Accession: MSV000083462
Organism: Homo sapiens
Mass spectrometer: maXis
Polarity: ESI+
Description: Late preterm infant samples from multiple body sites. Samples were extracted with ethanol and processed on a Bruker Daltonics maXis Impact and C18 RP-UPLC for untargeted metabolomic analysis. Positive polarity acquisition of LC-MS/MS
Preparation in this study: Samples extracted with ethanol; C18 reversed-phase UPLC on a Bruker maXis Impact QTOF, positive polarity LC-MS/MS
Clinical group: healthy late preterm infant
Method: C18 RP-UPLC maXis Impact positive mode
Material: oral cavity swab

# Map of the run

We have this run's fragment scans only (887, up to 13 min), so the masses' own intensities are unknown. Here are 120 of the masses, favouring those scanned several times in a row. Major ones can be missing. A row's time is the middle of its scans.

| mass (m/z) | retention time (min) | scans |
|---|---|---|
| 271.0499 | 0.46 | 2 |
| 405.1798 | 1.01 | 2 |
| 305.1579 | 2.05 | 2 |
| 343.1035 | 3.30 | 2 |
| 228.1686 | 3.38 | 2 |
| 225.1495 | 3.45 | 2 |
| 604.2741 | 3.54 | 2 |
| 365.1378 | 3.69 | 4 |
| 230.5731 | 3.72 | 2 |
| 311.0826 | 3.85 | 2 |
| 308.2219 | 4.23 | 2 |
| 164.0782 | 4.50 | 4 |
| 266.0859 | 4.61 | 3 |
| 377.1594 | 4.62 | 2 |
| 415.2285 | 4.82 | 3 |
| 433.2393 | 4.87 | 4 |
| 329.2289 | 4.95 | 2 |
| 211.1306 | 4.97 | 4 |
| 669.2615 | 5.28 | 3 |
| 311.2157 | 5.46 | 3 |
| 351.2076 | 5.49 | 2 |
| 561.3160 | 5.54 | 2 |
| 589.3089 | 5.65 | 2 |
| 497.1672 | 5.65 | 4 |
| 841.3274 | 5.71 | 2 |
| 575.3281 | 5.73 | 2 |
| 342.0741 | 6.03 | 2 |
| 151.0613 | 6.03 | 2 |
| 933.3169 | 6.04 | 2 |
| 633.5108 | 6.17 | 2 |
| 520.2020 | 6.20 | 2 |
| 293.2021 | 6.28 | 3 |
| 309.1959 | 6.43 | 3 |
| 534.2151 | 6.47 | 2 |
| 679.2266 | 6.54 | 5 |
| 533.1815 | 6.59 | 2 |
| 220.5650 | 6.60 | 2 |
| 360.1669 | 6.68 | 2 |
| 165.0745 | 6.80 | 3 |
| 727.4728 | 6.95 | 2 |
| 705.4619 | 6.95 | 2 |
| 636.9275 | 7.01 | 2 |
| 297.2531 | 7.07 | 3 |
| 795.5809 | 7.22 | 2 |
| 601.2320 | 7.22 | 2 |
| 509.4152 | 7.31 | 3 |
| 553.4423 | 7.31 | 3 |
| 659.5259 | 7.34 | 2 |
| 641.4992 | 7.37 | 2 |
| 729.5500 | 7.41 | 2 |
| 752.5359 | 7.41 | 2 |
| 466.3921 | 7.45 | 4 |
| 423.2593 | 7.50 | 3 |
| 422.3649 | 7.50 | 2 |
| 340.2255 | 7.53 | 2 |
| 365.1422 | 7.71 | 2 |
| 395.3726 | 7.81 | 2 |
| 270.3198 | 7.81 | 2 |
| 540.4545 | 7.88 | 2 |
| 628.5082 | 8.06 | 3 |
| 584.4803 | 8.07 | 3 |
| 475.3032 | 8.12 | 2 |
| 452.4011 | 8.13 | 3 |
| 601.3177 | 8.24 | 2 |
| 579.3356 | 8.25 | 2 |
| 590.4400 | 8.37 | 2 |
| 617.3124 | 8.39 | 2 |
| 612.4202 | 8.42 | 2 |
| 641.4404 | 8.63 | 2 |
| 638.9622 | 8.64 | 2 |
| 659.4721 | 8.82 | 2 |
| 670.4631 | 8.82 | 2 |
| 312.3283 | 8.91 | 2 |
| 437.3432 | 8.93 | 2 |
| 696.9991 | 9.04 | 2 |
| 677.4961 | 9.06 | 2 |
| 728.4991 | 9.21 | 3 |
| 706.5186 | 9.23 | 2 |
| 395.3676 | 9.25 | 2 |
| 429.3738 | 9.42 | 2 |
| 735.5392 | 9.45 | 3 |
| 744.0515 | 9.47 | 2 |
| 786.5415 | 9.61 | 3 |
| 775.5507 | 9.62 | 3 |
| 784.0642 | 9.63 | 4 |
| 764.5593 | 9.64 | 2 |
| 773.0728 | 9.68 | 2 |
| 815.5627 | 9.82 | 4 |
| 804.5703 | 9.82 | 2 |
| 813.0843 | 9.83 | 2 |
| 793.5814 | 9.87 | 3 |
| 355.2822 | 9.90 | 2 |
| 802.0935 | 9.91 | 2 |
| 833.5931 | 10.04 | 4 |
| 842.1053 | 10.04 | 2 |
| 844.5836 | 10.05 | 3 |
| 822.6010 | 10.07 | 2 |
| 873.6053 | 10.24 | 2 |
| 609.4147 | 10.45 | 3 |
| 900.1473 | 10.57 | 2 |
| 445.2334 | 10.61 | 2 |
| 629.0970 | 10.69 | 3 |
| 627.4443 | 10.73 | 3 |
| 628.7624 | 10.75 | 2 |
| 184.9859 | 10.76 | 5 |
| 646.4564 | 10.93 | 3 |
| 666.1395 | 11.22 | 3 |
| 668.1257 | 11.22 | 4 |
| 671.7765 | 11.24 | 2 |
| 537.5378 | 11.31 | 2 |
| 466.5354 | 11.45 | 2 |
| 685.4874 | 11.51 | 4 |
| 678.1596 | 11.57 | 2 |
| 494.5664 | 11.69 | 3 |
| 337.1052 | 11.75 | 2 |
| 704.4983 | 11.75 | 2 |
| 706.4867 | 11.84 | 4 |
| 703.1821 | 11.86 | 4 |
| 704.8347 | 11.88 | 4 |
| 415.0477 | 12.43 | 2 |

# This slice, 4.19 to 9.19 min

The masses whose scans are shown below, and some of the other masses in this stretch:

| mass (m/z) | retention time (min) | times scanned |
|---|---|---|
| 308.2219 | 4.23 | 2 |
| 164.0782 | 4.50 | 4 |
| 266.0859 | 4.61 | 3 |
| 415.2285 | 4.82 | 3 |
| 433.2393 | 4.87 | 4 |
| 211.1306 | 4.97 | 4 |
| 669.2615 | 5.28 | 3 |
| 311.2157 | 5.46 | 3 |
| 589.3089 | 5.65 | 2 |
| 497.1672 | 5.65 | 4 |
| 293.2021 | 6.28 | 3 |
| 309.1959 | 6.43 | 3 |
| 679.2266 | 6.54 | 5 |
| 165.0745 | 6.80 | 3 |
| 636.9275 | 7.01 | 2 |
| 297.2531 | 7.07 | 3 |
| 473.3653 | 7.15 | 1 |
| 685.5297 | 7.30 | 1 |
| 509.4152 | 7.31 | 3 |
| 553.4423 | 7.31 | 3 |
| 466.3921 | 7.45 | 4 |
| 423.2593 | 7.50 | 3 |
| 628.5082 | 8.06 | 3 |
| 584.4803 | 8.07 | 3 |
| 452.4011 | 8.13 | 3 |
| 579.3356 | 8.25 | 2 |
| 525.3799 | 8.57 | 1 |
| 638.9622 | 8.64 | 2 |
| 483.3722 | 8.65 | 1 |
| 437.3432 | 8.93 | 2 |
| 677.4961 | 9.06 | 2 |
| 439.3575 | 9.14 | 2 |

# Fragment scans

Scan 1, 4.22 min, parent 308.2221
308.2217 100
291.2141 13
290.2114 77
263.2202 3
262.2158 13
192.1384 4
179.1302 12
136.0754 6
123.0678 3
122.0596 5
C18H30NO3+; most likely C18H29NO3 as [M+H]+. No structure assigned. (p = 1.00). Class: Pyridines and derivatives.
Peak formulas, by exact mass: 122.0596: C7H8NO+; 136.0754: C8H10NO+; 192.1384: C12H18NO+; 262.2158: C17H28NO+; 290.2114: C18H28NO2+; 308.2217: C18H30NO3+ precursor

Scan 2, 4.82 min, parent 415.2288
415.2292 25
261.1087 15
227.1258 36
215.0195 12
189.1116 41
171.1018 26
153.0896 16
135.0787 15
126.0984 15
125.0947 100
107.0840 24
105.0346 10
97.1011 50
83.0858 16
Composition C21H35O8+; not identified further. (p = 0.94).
Peak formulas, by exact mass: 83.0858: C6H11+; 97.1011: C7H13+; 105.0346: C7H5O+; 125.0947: C8H13O+; 171.1018: C9H15O3+; 189.1116: C9H17O4+; 215.0195: C8H7O7+

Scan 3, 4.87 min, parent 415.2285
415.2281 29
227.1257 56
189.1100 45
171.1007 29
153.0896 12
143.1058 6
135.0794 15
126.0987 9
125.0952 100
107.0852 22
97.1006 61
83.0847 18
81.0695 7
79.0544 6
Composition C21H35O8+; not identified further. (p = 0.96).
Peak formulas, by exact mass: 79.0544: C6H7+; 81.0695: C6H9+; 83.0847: C6H11+; 97.1006: C7H13+; 107.0852: C8H11+; 125.0952: C8H13O+; 135.0794: C9H11O+; 143.1058: C8H15O2+; 171.1007: C9H15O3+

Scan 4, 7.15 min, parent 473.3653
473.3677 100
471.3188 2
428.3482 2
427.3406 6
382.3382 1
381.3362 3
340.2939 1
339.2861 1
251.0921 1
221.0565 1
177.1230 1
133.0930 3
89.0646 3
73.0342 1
Best ion formula, uncertain: C30H49O4+. A better scan would help confirm this.

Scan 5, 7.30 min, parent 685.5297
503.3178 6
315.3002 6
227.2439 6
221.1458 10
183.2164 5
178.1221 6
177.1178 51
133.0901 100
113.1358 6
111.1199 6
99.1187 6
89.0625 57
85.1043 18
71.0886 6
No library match. Formula: undetermined. Small ions: 99.1187 C7H15+.

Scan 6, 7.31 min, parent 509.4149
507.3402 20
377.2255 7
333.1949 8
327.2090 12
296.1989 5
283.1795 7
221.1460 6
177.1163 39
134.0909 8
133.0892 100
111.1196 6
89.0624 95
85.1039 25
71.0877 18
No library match. Formula: undetermined. Small ions: 71.0877 C5H11+.

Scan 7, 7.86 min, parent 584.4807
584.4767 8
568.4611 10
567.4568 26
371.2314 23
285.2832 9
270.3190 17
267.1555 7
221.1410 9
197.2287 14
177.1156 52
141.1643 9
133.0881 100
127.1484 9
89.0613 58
Composition C30H66NO9+; not identified further. (p = 1.00). Class: Organooxygen compounds.
Peak formulas, by exact mass: 89.0613: C4H9O2+; 127.1484: C9H19+; 133.0881: C6H13O3+; 141.1643: C10H21+; 197.2287: C14H29+; 221.1410: C10H21O5+; 270.3190: C18H40N+; 285.2832: C18H37O2+; 371.2314: C16H35O9+; 584.4767: C30H66NO9+ precursor

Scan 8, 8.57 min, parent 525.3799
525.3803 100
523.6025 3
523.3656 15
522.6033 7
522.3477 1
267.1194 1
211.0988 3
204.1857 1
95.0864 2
Composition C28H54NaO7+; not identified further. A better scan would help confirm this.

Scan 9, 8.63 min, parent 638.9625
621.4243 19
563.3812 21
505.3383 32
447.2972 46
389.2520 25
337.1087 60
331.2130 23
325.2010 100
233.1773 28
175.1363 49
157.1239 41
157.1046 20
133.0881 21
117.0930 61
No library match. Formula: undetermined.

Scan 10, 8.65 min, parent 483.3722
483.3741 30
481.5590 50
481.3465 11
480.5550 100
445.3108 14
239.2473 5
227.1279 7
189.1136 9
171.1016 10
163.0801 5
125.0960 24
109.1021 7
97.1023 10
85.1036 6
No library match. Formula: undetermined. Small ions: 109.1021 C8H13+, 97.1023 C7H13+.

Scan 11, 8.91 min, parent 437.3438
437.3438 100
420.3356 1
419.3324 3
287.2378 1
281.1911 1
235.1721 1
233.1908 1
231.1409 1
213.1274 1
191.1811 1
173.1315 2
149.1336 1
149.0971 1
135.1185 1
C30H45O2+; most likely C30H44O2 as [M+H]+. No structure assigned. (p = 0.76). Class: Prenol lipids.
Ranked candidates for C30H44O2 [M+H]+: CC1CCC2(C)CCC3(C)C(=CC(=O)C4C5(C)C=CC(=O)C(C)(C)C5CCC43C)C2C1C (in silico) (7%); CC1(C)CCC2(C)CCC3(C)C(=CC(=O)C4C5(C)C=CC(=O)C(C)(C)C5CCC43C)C2C1 (in silico) (5%); none of these (88%)
Peak formulas, by exact mass: 135.1185: C10H15+; 149.0971: C10H13O+; 149.1336: C11H17+; 173.1315: C13H17+; 191.1811: C14H23+; 213.1274: C15H17O+; 231.1409: C15H19O2+; 233.1908: C16H25O+; 235.1721: C15H23O2+; 281.1911: C20H25O+; 287.2378: C20H31O+; 419.3324: C30H43O+; 437.3438: C30H45O2+ precursor

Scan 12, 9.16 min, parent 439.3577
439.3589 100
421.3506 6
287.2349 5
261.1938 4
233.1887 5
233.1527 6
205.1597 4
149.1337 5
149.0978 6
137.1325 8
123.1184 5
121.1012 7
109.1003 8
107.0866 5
C30H47O2+; most likely C30H46O2 as [M+H]+. No structure assigned. (p = 0.82). Class: Prenol lipids.
Peak formulas, by exact mass: 107.0866: C8H11+; 109.1003: C8H13+; 121.1012: C9H13+; 123.1184: C9H15+; 137.1325: C10H17+; 149.0978: C10H13O+; 149.1337: C11H17+; 205.1597: C14H21O+; 233.1527: C15H21O2+; 233.1887: C16H25O+; 287.2349: C20H31O+; 421.3506: C30H45O+; 439.3589: C30H47O2+ precursor

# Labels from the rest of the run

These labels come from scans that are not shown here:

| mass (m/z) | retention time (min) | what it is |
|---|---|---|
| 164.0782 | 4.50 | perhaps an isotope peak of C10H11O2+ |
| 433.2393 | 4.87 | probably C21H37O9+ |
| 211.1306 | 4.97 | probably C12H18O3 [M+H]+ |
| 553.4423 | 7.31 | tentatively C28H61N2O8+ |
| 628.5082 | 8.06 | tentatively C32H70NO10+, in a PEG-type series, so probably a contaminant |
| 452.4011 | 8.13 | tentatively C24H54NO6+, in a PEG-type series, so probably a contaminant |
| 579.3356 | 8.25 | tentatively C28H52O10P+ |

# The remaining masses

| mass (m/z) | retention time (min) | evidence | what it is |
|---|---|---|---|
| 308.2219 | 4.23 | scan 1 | probably C18H29NO3 [M+H]+ |
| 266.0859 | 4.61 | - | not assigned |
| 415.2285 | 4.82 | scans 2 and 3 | C21H35O8+ |
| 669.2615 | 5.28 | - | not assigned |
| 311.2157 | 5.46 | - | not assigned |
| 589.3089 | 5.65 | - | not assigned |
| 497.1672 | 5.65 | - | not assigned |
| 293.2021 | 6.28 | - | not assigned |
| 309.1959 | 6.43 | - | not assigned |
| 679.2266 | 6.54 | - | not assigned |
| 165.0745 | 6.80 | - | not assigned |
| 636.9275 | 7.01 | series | likely an ethoxylated polymer, one of a series with steps of C2H4O |
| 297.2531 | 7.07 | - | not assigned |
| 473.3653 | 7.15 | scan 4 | tentatively C30H49O4+ |
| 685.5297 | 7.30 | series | likely an ethoxylated polymer, one of a series with steps of C2H4O |
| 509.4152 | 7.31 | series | likely an ethoxylated polymer, one of a series with steps of C2H4O |
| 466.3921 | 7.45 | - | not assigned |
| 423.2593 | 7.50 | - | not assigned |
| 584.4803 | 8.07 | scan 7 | C30H66NO9+, in a PEG-type series, so probably a contaminant |
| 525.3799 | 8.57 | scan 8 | probably C28H54NaO7+ |
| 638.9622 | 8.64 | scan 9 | not assigned |
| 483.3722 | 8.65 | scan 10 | not assigned |
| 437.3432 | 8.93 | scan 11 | probably C30H44O2 [M+H]+ |
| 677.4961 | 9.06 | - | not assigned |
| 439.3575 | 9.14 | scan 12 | probably C30H46O2 [M+H]+ |